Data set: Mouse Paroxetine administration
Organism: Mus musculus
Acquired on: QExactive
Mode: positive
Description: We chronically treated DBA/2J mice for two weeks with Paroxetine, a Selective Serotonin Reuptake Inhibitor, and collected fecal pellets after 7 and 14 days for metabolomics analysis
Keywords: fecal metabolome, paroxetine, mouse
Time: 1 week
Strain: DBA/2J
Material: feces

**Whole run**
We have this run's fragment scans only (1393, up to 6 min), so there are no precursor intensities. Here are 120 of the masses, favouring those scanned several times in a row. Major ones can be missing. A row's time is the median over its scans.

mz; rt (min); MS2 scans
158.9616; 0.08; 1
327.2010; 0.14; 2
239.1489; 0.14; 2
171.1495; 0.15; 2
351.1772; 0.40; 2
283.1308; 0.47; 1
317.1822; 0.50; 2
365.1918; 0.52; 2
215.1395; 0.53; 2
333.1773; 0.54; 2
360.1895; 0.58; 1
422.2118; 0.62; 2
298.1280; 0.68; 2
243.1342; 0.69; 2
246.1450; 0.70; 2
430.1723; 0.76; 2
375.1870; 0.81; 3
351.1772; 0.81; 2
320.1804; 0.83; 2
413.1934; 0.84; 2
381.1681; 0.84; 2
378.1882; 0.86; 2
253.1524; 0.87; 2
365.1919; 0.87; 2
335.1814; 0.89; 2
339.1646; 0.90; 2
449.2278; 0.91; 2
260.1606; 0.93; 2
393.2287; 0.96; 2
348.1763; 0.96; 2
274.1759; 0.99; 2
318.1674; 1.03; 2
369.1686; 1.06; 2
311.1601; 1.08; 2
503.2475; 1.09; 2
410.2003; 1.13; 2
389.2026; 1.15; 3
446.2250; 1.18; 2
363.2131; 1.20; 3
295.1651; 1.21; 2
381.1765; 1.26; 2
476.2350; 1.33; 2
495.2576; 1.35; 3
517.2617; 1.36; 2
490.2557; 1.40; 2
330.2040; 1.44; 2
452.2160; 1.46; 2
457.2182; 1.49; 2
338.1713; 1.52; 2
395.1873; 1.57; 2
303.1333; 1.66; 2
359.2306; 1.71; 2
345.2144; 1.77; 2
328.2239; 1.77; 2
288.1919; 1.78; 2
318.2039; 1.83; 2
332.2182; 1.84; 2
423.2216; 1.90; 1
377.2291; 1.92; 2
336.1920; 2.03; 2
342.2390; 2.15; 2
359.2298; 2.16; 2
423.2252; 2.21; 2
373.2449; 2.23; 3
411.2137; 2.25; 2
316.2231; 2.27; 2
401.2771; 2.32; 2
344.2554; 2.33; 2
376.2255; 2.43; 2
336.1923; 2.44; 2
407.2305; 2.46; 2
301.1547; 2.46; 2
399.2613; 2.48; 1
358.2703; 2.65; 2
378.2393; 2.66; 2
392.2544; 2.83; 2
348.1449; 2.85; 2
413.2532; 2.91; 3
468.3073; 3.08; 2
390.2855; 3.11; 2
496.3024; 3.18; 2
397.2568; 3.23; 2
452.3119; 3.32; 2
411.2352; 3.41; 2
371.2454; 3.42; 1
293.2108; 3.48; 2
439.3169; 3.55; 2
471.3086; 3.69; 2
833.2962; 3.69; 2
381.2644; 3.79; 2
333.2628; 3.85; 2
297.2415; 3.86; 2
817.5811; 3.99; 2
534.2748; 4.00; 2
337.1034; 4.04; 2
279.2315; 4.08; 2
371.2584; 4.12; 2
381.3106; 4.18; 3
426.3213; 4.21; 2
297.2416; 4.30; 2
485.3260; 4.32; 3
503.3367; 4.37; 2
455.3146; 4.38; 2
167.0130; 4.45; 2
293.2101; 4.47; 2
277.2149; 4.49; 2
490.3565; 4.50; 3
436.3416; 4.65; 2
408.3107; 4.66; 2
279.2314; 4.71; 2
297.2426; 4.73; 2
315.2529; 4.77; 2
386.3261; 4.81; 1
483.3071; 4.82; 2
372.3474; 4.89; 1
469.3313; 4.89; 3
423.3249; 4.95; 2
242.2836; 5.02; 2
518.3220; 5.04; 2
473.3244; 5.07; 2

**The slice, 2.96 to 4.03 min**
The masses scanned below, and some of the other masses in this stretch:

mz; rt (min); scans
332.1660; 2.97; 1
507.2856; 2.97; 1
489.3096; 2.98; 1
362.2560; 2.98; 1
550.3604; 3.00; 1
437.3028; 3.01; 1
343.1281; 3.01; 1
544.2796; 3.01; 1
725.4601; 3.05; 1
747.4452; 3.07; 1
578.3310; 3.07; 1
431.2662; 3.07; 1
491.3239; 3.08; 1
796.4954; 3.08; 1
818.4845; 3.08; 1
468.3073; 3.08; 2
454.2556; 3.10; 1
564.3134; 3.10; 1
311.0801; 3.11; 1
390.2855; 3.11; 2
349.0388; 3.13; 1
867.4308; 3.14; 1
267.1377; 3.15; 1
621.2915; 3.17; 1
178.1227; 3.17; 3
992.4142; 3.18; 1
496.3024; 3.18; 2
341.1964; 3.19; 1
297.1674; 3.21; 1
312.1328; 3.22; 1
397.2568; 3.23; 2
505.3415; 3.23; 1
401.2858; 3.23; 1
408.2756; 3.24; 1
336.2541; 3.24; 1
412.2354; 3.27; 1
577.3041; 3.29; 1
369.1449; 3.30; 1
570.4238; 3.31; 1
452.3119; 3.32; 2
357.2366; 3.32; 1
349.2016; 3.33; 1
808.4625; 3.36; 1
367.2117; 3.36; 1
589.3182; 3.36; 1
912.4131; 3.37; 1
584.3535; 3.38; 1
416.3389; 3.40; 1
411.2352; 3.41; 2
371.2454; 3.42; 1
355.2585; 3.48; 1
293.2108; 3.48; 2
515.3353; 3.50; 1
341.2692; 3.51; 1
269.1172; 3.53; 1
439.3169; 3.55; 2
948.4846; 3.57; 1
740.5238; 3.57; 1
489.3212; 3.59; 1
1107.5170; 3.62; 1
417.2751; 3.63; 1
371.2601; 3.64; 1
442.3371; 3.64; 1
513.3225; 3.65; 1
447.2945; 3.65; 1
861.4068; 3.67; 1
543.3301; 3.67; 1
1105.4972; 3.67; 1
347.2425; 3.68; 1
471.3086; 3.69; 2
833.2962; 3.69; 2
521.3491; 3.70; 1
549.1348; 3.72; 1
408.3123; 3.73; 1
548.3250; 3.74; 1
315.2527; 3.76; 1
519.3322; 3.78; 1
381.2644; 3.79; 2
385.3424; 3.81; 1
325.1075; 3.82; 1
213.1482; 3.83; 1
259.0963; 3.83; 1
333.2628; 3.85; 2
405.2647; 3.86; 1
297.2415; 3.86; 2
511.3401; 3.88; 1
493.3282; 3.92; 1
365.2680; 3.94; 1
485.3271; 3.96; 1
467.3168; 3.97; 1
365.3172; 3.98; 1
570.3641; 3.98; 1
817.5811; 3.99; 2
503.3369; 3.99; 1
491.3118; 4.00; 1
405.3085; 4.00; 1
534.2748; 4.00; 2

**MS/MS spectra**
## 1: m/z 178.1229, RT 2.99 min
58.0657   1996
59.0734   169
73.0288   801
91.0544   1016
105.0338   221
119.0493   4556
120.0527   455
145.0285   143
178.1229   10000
The ion is C11H16NO+.
Possible structures for C11H16NO [M]+ (probability):
  (3-formylphenyl)methyl-trimethylazanium, C[N+](C)(C)Cc1cccc(C=O)c1: 34%
  (2-formylphenyl)methyl-trimethylazanium, C[N+](C)(C)Cc1ccccc1C=O: 27%
  trimethyl(phenacyl)azanium, C[N+](C)(C)CC(=O)c1ccccc1: 16%
  (4-formylphenyl)methyl-trimethylazanium, C[N+](C)(C)Cc1ccc(C=O)cc1: 4%
  not listed: 19%
Fragment ions:
  m/z 58.0657 C3H8N+
  m/z 91.0544 C7H7+ loss of C4H9NO
  m/z 105.0338 C7H5O+ loss of C4H11N
  m/z 119.0493 C8H7O+ loss of C3H9N
  m/z 178.1229 precursor

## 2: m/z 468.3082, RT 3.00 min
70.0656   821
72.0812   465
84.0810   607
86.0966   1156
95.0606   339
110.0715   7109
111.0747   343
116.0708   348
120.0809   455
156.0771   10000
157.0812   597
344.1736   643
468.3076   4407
Likely formula C24H41N3O6 ([M+H]+, ion C24H42N3O6+). Class: Carboxylic acids and derivatives.
Fragment ions:
  m/z 70.0656 C4H8N+
  m/z 72.0812 C4H10N+
  m/z 84.0810 C5H10N+
  m/z 86.0966 C5H12N+
  m/z 110.0715 C5H8N3+
  m/z 156.0771 C6H10N3O2+
  m/z 468.3076 precursor

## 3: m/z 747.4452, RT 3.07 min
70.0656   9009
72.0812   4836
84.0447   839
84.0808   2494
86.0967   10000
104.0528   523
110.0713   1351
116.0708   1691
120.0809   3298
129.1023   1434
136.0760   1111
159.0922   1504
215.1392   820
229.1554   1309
Fragments with one fitting formula: 159.0922 C10H11N2+, 136.0760 C8H10NO+, 116.0708 C5H10NO2+, 110.0713 C5H8N3+, 86.0967 C5H12N+, 84.0808 C5H10N+, 84.0447 C4H6NO+, 72.0812 C4H10N+, 70.0656 C4H8N+. Often a marker: 159.0922 (tryptophan immonium), 86.0967 (leucine or isoleucine immonium), 84.0808 (lysine or pipecolate immonium); isomers are possible.

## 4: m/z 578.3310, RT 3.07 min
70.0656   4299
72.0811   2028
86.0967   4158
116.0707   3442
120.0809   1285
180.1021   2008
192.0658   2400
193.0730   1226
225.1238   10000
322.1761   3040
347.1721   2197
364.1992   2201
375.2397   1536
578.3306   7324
Fragments with one fitting formula: 116.0707 C5H10NO2+, 86.0967 C5H12N+, 72.0811 C4H10N+, 70.0656 C4H8N+. Often a marker: 86.0967 (leucine or isoleucine immonium), 70.0656 (proline immonium); isomers are possible.

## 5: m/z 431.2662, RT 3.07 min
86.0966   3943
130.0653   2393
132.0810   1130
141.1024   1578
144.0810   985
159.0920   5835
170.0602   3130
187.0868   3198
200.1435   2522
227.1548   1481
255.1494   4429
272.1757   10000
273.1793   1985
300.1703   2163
Tentatively CCC(C)C(NC(=O)C(N)Cc1c[nH]c2ccccc12)C(=O)NC(CC(C)C)C(=O)O or a related isomer (C23H34N4O4, [M+H]+).
Possible structures for C23H34N4O4 [M+H]+ (probability):
  CCC(C)C(NC(=O)C(N)Cc1c[nH]c2ccccc12)C(=O)NC(CC(C)C)C(=O)O: 13%
  CCC(C)C(NC(=O)C(CC(C)C)NC(=O)C(N)Cc1c[nH]c2ccccc12)C(=O)O: 11%
  CCC(C)C(NC(=O)C(NC(=O)C(N)Cc1c[nH]c2ccccc12)C(C)CC)C(=O)O: 9%
  CC(C)CC(NC(=O)C(CC(C)C)NC(=O)C(N)Cc1c[nH]c2ccccc12)C(=O)O: 9%
  not listed: 58%
Fragment ions:
  m/z 86.0966 C5H12N+
  m/z 130.0653 C9H8N+
  m/z 132.0810 C9H10N+
  m/z 141.1024 C7H13N2O+
  m/z 144.0810 C10H10N+
  m/z 159.0920 C10H11N2+
  m/z 170.0602 C11H8NO+
  m/z 187.0868 C11H11N2O+
  m/z 200.1435 C14H18N+
  m/z 227.1548 C15H19N2+
  m/z 255.1494 C16H19N2O+
  m/z 272.1757 C16H22N3O+
  m/z 300.1703 C17H22N3O2+

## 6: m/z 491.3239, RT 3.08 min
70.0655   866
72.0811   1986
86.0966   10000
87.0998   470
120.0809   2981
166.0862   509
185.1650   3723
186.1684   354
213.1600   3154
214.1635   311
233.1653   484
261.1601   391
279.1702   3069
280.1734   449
Tentatively CC(C)CC(N)C(=O)NC(CC(C)C)C(=O)NC(C(=O)NC(Cc1ccccc1)C(=O)O)C(C)C or a related isomer (C26H42N4O5, [M+H]+).
Fragment ions:
  m/z 70.0655 C4H8N+
  m/z 72.0811 C4H10N+
  m/z 86.0966 C5H12N+
  m/z 166.0862 C9H12NO2+
  m/z 185.1650 C10H21N2O+
  m/z 213.1600 C11H21N2O2+
  m/z 233.1653 C14H21N2O+
  m/z 279.1702 C15H23N2O3+

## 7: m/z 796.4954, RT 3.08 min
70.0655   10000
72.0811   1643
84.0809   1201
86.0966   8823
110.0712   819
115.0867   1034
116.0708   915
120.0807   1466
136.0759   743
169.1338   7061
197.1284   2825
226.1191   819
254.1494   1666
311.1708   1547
Fragments with one fitting formula: 116.0708 C5H10NO2+, 115.0867 C5H11N2O+, 110.0712 C5H8N3+, 86.0966 C5H12N+, 84.0809 C5H10N+, 72.0811 C4H10N+, 70.0655 C4H8N+. Often a marker: 86.0966 (leucine or isoleucine immonium), 70.0655 (proline immonium); isomers are possible.

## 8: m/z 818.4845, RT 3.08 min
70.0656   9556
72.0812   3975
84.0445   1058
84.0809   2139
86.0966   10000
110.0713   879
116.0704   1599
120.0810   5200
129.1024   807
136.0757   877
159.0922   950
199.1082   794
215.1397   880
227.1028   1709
Fragments with one fitting formula: 159.0922 C10H11N2+, 116.0704 C5H10NO2+, 110.0713 C5H8N3+, 86.0966 C5H12N+, 84.0809 C5H10N+, 84.0445 C4H6NO+, 72.0812 C4H10N+, 70.0656 C4H8N+. Often a marker: 86.0966 (leucine or isoleucine immonium), 84.0809 (lysine or pipecolate immonium), 70.0656 (proline immonium); isomers are possible.

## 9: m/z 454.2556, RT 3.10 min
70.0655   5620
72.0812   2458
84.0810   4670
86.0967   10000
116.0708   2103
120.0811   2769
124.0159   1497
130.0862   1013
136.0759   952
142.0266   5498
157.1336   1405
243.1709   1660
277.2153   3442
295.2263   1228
Fragments with one fitting formula: 116.0708 C5H10NO2+, 86.0967 C5H12N+, 84.0810 C5H10N+, 72.0812 C4H10N+, 70.0655 C4H8N+. Often a marker: 86.0967 (leucine or isoleucine immonium), 84.0810 (lysine or pipecolate immonium), 70.0655 (proline immonium); isomers are possible. Tentative formulas, best first: C22H36N3O7+ 0.09.

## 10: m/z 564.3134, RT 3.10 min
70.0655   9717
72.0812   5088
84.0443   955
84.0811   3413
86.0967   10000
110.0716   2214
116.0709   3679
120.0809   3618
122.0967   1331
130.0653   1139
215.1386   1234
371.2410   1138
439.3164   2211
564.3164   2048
Fragments with one fitting formula: 130.0653 C9H8N+, 122.0967 C8H12N+, 116.0709 C5H10NO2+, 86.0967 C5H12N+, 84.0811 C5H10N+, 84.0443 C4H6NO+, 72.0812 C4H10N+, 70.0655 C4H8N+. Often a marker: 86.0967 (leucine or isoleucine immonium), 84.0811 (lysine or pipecolate immonium), 70.0655 (proline immonium); isomers are possible.

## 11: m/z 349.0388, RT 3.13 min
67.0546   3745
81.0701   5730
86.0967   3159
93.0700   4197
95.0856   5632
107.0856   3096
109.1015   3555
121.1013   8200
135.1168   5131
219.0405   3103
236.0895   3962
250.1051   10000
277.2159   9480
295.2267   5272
Fragments with one fitting formula: 135.1168 C10H15+, 121.1013 C9H13+, 109.1015 C8H13+, 107.0856 C8H11+, 95.0856 C7H11+, 93.0700 C7H9+, 86.0967 C5H12N+, 81.0701 C6H9+, 67.0546 C5H7+. Often a marker: 86.0967 (leucine or isoleucine immonium); isomers are possible.

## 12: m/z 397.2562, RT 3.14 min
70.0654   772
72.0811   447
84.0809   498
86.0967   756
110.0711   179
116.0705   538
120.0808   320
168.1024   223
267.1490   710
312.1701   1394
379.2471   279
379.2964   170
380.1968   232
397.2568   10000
Best ion formula, uncertain: C18H33N6O4+. The call may need more than this one scan.
Fragment ions:
  m/z 70.0654 C4H8N+
  m/z 72.0811 C4H10N+
  m/z 84.0809 C5H10N+
  m/z 86.0967 C5H12N+
  m/z 110.0711 C5H8N3+
  m/z 116.0705 C5H10NO2+
  m/z 168.1024 C9H14NO2+
  m/z 379.2471 C18H31N6O3+ loss of H2O
  m/z 397.2568 precursor

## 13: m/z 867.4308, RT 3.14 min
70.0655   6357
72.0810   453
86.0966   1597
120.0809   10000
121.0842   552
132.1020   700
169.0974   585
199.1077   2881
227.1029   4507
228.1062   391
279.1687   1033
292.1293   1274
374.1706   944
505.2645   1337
Fragments with one fitting formula: 86.0966 C5H12N+, 70.0655 C4H8N+. Often a marker: 86.0966 (leucine or isoleucine immonium), 70.0655 (proline immonium); isomers are possible.

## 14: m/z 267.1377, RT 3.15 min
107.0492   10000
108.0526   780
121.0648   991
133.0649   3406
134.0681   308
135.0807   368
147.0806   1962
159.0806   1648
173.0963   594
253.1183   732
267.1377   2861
Likely formula C18H18O2 ([M+H]+, ion C18H19O2+).
Possible structures for C18H18O2 [M+H]+ (probability):
  4b,5,6,10b,11,12-hexahydrochrysene-2,8-diol, Oc1ccc2c(c1)CCC1c3ccc(O)cc3CCC21: 8%
  Oc1ccc2c(c1)CCC1(C2)Cc2ccc(O)cc2C1: 5%
  Oc1ccc2c(c1)CC1(CC2)Cc2ccc(O)cc2C1: 4%
  not listed: 83%
Fragment ions:
  m/z 107.0492 C7H7O+
  m/z 121.0648 C8H9O+
  m/z 133.0649 C9H9O+
  m/z 147.0806 C10H11O+
  m/z 159.0806 C11H11O+
  m/z 173.0963 C12H13O+ loss of C6H6O
  m/z 267.1377 precursor

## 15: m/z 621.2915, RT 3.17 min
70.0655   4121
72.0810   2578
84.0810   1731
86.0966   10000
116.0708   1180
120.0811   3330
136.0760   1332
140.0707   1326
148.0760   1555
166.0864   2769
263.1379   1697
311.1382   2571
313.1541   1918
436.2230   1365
Fragments with one fitting formula: 136.0760 C8H10NO+, 116.0708 C5H10NO2+, 86.0966 C5H12N+, 84.0810 C5H10N+, 72.0810 C4H10N+, 70.0655 C4H8N+. Often a marker: 86.0966 (leucine or isoleucine immonium), 84.0810 (lysine or pipecolate immonium), 70.0655 (proline immonium); isomers are possible.

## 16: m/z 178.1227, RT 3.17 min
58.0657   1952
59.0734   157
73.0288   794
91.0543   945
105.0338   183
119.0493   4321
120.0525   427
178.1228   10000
The ion is C11H16NO+.
Possible structures for C11H16NO [M]+ (probability):
  (3-formylphenyl)methyl-trimethylazanium, C[N+](C)(C)Cc1cccc(C=O)c1: 34%
  (2-formylphenyl)methyl-trimethylazanium, C[N+](C)(C)Cc1ccccc1C=O: 27%
  trimethyl(phenacyl)azanium, C[N+](C)(C)CC(=O)c1ccccc1: 16%
  (4-formylphenyl)methyl-trimethylazanium, C[N+](C)(C)Cc1ccc(C=O)cc1: 4%
  not listed: 19%
Fragment ions:
  m/z 58.0657 C3H8N+
  m/z 91.0543 C7H7+ loss of C4H9NO
  m/z 105.0338 C7H5O+ loss of C4H11N
  m/z 119.0493 C8H7O+ loss of C3H9N
  m/z 178.1228 precursor

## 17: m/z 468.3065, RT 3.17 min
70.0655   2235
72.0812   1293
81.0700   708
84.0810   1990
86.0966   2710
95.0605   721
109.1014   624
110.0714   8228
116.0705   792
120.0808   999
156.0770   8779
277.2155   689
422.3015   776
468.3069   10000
Best ion formula, uncertain: C24H42N3O6+. A better scan would help confirm this.
Fragment ions:
  m/z 70.0655 C4H8N+
  m/z 72.0812 C4H10N+
  m/z 81.0700 C6H9+
  m/z 84.0810 C5H10N+
  m/z 86.0966 C5H12N+
  m/z 95.0605 C5H7N2+
  m/z 109.1014 C8H13+
  m/z 110.0714 C5H8N3+
  m/z 116.0705 C5H10NO2+
  m/z 156.0770 C6H10N3O2+
  m/z 277.2155 C18H29O2+
  m/z 422.3015 C23H40N3O4+ loss of CH2O2
  m/z 468.3069 precursor

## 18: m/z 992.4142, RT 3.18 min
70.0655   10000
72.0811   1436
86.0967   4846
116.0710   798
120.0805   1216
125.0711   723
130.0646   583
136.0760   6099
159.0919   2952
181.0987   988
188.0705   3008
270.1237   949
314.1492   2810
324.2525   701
Likely Legumenin, CC(C)C1NC(=O)C2NC(=O)C(Cc3ccc(O)cc3)NC(=O)C3CCCN3C(=O)C3CC(Oc4ccc(cc4)CC(NC1=O)C(=O)NC(C(C)O)C(=O)NC(C(=O)O)Cc1cn2c2ccccc12)C(=O)N3 or a close isomer (C50H57N9O13, [M+H]+).
Possible structures for C50H57N9O13 [M+H]+ (probability):
  Legumenin, CC(C)C1NC(=O)C2NC(=O)C(Cc3ccc(O)cc3)NC(=O)C3CCCN3C(=O)C3CC(Oc4ccc(cc4)CC(NC1=O)C(=O)NC(C(C)O)C(=O)NC(C(=O)O)Cc1cn2c2ccccc12)C(=O)N3: 38%
  not listed: 62%
Fragment ions:
  m/z 70.0655 C4H8N+
  m/z 72.0811 C4H10N+
  m/z 86.0967 C5H12N+
  m/z 116.0710 C5H10NO2+
  m/z 125.0711 C6H9N2O+
  m/z 130.0646 C9H8N+
  m/z 136.0760 C8H10NO+
  m/z 159.0919 C10H11N2+
  m/z 188.0705 C11H10NO2+
  m/z 270.1237 C15H16N3O2+

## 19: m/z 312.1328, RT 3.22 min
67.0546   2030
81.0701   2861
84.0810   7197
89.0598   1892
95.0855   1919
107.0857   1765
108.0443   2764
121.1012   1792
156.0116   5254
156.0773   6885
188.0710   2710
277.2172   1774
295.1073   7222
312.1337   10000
Best ion formula, uncertain: C17H18N3O3+. A better scan would help confirm this.
Fragment ions:
  m/z 67.0546 C5H7+
  m/z 81.0701 C6H9+
  m/z 84.0810 C5H10N+
  m/z 95.0855 C7H11+
  m/z 107.0857 C8H11+
  m/z 108.0443 C6H6NO+
  m/z 121.1012 C9H13+
  m/z 156.0773 C6H10N3O2+
  m/z 188.0710 C11H10NO2+
  m/z 295.1073 C17H15N2O3+ loss of NH3
  m/z 312.1337 precursor

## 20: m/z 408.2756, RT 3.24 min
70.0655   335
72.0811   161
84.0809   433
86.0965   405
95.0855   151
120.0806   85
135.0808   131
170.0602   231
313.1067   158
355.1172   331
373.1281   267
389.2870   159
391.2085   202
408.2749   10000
Fragments with one fitting formula: 135.0808 C9H11O+, 95.0855 C7H11+, 86.0965 C5H12N+, 84.0809 C5H10N+, 72.0811 C4H10N+, 70.0655 C4H8N+. Often a marker: 86.0965 (leucine or isoleucine immonium), 84.0809 (lysine or pipecolate immonium), 70.0655 (proline immonium); isomers are possible. Tentative formulas, best first: C23H38NO5+ 0.23.

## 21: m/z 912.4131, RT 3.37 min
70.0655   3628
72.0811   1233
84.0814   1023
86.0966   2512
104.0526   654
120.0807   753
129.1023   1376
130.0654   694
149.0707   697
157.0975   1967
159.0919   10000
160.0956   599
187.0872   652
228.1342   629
Fragments with one fitting formula: 159.0919 C10H11N2+, 130.0654 C9H8N+, 86.0966 C5H12N+, 84.0814 C5H10N+, 72.0811 C4H10N+, 70.0655 C4H8N+. Often a marker: 159.0919 (tryptophan immonium), 86.0966 (leucine or isoleucine immonium), 70.0655 (proline immonium); isomers are possible.

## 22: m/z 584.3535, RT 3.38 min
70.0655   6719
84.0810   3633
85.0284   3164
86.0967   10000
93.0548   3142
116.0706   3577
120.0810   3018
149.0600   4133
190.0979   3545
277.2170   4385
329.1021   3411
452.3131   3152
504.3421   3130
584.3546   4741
Losses from the precursor: C5H8O4 to 452.3131. Fragments with one fitting formula: 116.0706 C5H10NO2+, 93.0548 C3H9O3+, 86.0967 C5H12N+, 85.0284 C4H5O2+, 84.0810 C5H10N+, 70.0655 C4H8N+. Often a marker: 86.0967 (leucine or isoleucine immonium), 84.0810 (lysine or pipecolate immonium), 70.0655 (proline immonium); isomers are possible. Tentative formulas, best first: C29H50N3O9+ 0.17.

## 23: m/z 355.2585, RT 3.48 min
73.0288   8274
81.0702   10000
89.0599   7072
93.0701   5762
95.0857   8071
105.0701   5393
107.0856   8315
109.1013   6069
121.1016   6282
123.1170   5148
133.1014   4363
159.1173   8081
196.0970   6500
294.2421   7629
Tentative formulas, best first: C19H35N2O4+ 0.69. If right, neutral C19H34N2O4, [M+H]+. If C19H35N2O4+: fragment formulas: 294.2421 C18H32NO2+, 196.0970 C10H14NO3+, 159.1173 C12H15+, 133.1014 C10H13+, 123.1170 C9H15+, 121.1016 C9H13+, 109.1013 C8H13+, 107.0856 C8H11+, 105.0701 C8H9+, 95.0857 C7H11+, 93.0701 C7H9+, 81.0702 C6H9+, 73.0288 C3H5O2+.

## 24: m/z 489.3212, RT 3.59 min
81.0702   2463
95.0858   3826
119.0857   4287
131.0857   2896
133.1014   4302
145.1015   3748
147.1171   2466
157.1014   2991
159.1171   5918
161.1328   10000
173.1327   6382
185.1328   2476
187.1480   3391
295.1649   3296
Fragments with one fitting formula: 173.1327 C13H17+, 161.1328 C12H17+, 159.1171 C12H15+, 157.1014 C12H13+, 147.1171 C11H15+, 145.1015 C11H13+, 133.1014 C10H13+, 131.0857 C10H11+, 119.0857 C9H11+, 95.0858 C7H11+, 81.0702 C6H9+.

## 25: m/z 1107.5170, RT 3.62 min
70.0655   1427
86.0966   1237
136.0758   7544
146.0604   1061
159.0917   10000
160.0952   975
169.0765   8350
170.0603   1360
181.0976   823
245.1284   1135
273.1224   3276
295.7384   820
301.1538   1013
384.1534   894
Likely formula C56H70N10O14 ([M+H]+, ion C56H71N10O14+).
Fragment ions:
  m/z 70.0655 C4H8N+
  m/z 86.0966 C5H12N+
  m/z 136.0758 C8H10NO+
  m/z 146.0604 C9H8NO+
  m/z 159.0917 C10H11N2+
  m/z 169.0765 C11H9N2+
  m/z 170.0603 C11H8NO+
  m/z 181.0976 C9H13N2O2+
  m/z 245.1284 C14H17N2O2+

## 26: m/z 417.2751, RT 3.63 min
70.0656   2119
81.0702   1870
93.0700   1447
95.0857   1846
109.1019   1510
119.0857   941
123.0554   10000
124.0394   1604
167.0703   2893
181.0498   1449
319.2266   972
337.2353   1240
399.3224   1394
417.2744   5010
Fragments with one fitting formula: 119.0857 C9H11+, 109.1019 C8H13+, 95.0857 C7H11+, 93.0700 C7H9+, 81.0702 C6H9+, 70.0656 C4H8N+. Often a marker: 70.0656 (proline immonium); isomers are possible. Tentative formulas, best first: C24H37N2O4+ 0.42.

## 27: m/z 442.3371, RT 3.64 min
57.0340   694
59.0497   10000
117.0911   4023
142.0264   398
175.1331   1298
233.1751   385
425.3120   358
Likely PPG (7), CC(O)COC(C)COC(C)COC(C)COC(C)COC(C)COC(C)CO (C21H44O8, [M+NH4]+).
Possible structures for C21H44O8 [M+NH4]+ (probability):
  PPG (7), CC(O)COC(C)COC(C)COC(C)COC(C)COC(C)COC(C)CO: 86%
  CC(O)COCC(C)OCC(C)OCC(C)OCC(C)OCC(C)OCC(C)O: 3%
  not listed: 11%
Fragment ions:
  m/z 57.0340 C3H5O+
  m/z 59.0497 C3H7O+
  m/z 117.0911 C6H13O2+
  m/z 175.1331 C9H19O3+

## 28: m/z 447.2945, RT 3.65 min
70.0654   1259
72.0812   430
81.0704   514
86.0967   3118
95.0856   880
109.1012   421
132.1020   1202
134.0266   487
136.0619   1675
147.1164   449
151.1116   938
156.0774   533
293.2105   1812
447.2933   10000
Appears at about the same time as scan 27, and together they fit one molecule, C21H44O8, as [M+NH4]+ there and [M+Na]+ here. Going by this scan only: Fragments with one fitting formula: 147.1164 C11H15+, 109.1012 C8H13+, 95.0856 C7H11+, 86.0967 C5H12N+, 81.0704 C6H9+, 72.0812 C4H10N+, 70.0654 C4H8N+. Often a marker: 86.0967 (leucine or isoleucine immonium), 70.0654 (proline immonium); isomers are possible.

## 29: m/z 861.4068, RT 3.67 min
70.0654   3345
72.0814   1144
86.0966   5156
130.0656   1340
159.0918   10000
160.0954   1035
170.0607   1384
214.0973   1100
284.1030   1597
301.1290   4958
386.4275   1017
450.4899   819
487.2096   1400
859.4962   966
Fragments with one fitting formula: 159.0918 C10H11N2+, 130.0656 C9H8N+, 86.0966 C5H12N+, 72.0814 C4H10N+, 70.0654 C4H8N+. Often a marker: 159.0918 (tryptophan immonium), 86.0966 (leucine or isoleucine immonium), 70.0654 (proline immonium); isomers are possible.

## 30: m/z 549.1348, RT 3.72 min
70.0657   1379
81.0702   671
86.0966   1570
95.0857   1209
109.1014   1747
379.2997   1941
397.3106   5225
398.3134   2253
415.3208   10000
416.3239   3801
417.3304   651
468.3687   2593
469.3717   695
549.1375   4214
Fragments with one fitting formula: 109.1014 C8H13+, 95.0857 C7H11+, 86.0966 C5H12N+, 81.0702 C6H9+, 70.0657 C4H8N+. Often a marker: 86.0966 (leucine or isoleucine immonium); isomers are possible.

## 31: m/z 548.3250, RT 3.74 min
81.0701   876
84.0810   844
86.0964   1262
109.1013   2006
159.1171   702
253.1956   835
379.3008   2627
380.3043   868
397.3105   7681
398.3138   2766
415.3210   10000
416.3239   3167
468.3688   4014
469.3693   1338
Best ion formula, uncertain: C27H50NO8S+.

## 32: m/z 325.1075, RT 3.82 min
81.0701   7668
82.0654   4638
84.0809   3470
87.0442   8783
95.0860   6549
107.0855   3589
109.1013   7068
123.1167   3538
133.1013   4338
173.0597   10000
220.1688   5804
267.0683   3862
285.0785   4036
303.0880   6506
Fragments with one fitting formula: 123.1167 C9H15+, 109.1013 C8H13+, 107.0855 C8H11+, 95.0860 C7H11+, 87.0442 C4H7O2+, 84.0809 C5H10N+, 82.0654 C5H8N+, 81.0701 C6H9+. Often a marker: 84.0809 (lysine or pipecolate immonium); isomers are possible.

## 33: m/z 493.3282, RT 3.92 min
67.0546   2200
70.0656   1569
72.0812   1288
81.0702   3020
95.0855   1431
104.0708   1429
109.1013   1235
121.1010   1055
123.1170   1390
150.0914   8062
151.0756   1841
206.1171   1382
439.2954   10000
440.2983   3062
Best ion formula, uncertain: C27H45N2O6+.
Fragment ions:
  m/z 67.0546 C5H7+
  m/z 70.0656 C4H8N+
  m/z 72.0812 C4H10N+
  m/z 81.0702 C6H9+
  m/z 95.0855 C7H11+
  m/z 104.0708 C4H10NO2+
  m/z 109.1013 C8H13+
  m/z 121.1010 C9H13+
  m/z 123.1170 C9H15+
  m/z 150.0914 C9H12NO+
  m/z 151.0756 C9H11O2+
  m/z 206.1171 C12H16NO2+
  m/z 439.2954 C27H39N2O3+ loss of 3 H2O

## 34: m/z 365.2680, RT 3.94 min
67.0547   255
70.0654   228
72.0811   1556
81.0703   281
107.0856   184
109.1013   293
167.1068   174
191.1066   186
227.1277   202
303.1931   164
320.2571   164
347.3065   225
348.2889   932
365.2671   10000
Fragments with one fitting formula: 109.1013 C8H13+, 107.0856 C8H11+, 81.0703 C6H9+, 72.0811 C4H10N+, 70.0654 C4H8N+, 67.0547 C5H7+.

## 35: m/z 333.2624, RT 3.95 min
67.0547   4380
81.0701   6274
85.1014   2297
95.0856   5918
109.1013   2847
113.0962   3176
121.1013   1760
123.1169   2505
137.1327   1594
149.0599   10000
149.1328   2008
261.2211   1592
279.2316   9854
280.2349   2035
The ion is C18H37O5+. Class: Fatty Acyls.
Fragment ions:
  m/z 67.0547 C5H7+
  m/z 81.0701 C6H9+
  m/z 85.1014 C6H13+
  m/z 95.0856 C7H11+
  m/z 109.1013 C8H13+
  m/z 113.0962 C7H13O+
  m/z 121.1013 C9H13+
  m/z 123.1169 C9H15+
  m/z 137.1327 C10H17+
  m/z 149.1328 C11H17+
  m/z 261.2211 C18H29O+
  m/z 279.2316 C18H31O2+ loss of 3 H2O

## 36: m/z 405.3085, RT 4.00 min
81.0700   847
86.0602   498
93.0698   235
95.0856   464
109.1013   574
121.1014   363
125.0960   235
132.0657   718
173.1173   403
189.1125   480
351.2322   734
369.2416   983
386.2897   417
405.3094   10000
Likely formula C22H42N2O3 ([M+Na]+, ion C22H42N2NaO3+). This ion alone may not settle the call.
Fragment ions:
  m/z 81.0700 C6H9+
  m/z 86.0602 C4H8NO+
  m/z 93.0698 C7H9+
  m/z 95.0856 C7H11+
  m/z 109.1013 C8H13+
  m/z 121.1014 C9H13+
  m/z 125.0960 C8H13O+
  m/z 132.0657 C5H10NO3+
  m/z 173.1173 C9H17O3+
  m/z 405.3094 precursor

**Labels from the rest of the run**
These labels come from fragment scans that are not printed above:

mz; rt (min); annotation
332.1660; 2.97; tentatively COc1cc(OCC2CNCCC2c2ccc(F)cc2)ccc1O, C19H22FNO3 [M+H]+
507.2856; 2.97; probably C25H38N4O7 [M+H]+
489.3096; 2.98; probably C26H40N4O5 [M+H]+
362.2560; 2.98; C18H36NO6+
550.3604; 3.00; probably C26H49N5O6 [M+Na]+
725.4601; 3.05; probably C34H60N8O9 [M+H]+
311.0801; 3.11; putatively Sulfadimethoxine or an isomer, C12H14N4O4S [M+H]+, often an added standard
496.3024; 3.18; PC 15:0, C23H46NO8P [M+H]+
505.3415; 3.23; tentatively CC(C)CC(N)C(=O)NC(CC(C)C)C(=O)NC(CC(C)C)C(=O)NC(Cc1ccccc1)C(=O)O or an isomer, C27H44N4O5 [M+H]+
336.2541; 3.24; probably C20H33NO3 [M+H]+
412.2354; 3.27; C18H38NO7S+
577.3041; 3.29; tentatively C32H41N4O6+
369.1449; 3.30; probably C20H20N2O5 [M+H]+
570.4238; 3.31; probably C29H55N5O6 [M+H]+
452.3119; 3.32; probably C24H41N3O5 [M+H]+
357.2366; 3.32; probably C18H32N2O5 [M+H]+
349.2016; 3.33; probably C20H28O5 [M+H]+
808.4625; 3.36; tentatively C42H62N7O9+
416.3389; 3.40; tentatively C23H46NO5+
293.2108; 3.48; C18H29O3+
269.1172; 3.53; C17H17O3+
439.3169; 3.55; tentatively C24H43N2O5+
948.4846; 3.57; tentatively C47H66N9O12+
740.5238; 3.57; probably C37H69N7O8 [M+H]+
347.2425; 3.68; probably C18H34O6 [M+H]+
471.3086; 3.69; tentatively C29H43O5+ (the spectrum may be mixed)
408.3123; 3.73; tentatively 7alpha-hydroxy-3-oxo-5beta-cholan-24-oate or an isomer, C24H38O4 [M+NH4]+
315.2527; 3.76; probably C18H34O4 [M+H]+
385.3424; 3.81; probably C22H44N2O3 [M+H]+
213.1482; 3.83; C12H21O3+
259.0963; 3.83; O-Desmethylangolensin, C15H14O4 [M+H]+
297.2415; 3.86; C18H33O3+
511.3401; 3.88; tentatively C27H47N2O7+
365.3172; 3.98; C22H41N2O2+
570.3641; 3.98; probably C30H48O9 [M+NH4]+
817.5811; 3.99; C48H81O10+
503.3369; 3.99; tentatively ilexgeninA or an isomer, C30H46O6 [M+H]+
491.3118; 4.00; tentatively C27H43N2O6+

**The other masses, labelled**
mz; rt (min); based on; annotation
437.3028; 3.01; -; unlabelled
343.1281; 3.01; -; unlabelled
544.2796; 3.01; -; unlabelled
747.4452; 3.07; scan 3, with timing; probably [M+Na]+ of the molecule that gives 725.4601 (C34H60N8O9)
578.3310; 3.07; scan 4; unlabelled
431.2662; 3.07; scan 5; tentatively CCC(C)C(NC(=O)C(N)Cc1c[nH]c2ccccc12)C(=O)NC(CC(C)C)C(=O)O or an isomer, C23H34N4O4 [M+H]+
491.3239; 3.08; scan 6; tentatively CC(C)CC(N)C(=O)NC(CC(C)C)C(=O)NC(C(=O)NC(Cc1ccccc1)C(=O)O)C(C)C or an isomer, C26H42N4O5 [M+H]+
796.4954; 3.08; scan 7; unlabelled
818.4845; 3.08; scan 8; unlabelled
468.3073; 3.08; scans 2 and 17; probably C24H41N3O6 [M+H]+
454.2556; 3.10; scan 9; unlabelled
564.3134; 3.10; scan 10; unlabelled
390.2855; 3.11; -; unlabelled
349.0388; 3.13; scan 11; unlabelled
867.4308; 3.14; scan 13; unlabelled
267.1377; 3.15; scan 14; probably C18H18O2 [M+H]+
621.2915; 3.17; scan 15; unlabelled
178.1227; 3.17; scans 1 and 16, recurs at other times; C11H16NO+ (perhaps background, or a peak's tail)
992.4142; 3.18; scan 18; likely Legumenin or an isomer, C50H57N9O13 [M+H]+
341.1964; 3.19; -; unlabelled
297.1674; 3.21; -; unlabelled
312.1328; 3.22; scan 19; tentatively C17H18N3O3+
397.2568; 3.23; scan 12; tentatively C18H33N6O4+
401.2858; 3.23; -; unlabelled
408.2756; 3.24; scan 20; unlabelled
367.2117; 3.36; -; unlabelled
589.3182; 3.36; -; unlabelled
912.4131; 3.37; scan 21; unlabelled
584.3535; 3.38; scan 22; unlabelled
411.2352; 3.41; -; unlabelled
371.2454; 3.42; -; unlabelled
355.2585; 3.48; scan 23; unlabelled
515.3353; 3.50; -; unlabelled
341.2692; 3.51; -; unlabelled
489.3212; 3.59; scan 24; unlabelled
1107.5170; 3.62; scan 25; probably C56H70N10O14 [M+H]+
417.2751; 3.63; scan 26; unlabelled
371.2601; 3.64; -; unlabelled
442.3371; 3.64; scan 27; likely PPG (7), C21H44O8 [M+NH4]+, usually a lab contaminant
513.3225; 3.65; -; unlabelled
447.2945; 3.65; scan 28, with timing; probably [M+Na]+ of the molecule that gives 442.3371 (likely PPG (7)), usually a lab contaminant
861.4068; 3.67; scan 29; unlabelled
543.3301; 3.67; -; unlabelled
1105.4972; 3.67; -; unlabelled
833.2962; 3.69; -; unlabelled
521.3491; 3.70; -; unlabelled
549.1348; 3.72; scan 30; unlabelled
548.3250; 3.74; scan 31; tentatively C27H50NO8S+
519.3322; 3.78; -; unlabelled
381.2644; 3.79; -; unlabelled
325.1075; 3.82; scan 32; unlabelled
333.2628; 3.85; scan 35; C18H37O5+
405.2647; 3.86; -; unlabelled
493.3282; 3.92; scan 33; tentatively C27H45N2O6+
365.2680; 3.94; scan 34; unlabelled
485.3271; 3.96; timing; probably [M+H-H2O]+ of the molecule that gives 503.3369 (tentatively ilexgeninA or an isomer)
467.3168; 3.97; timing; probably [M+H-2H2O]+ of the molecule that gives 503.3369 (tentatively ilexgeninA or an isomer)
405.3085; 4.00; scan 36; probably C22H42N2O3 [M+Na]+
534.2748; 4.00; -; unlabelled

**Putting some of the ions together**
- At 3.05 min, 2 masses probably come from one molecule, C34H60N8O9: 725.4601 [M+H]+ and 747.4452 [M+Na]+.
- At 3.64 min, 2 masses probably come from one molecule, likely PPG (7) (C21H44O8), usually a lab contaminant: 442.3371 [M+NH4]+ and 447.2945 [M+Na]+.
- At 3.99 min, 3 masses probably come from one molecule, tentatively ilexgeninA or an isomer (C30H46O6): 503.3369 [M+H]+, 485.3271 [M+H-H2O]+ and 467.3168 [M+H-2H2O]+.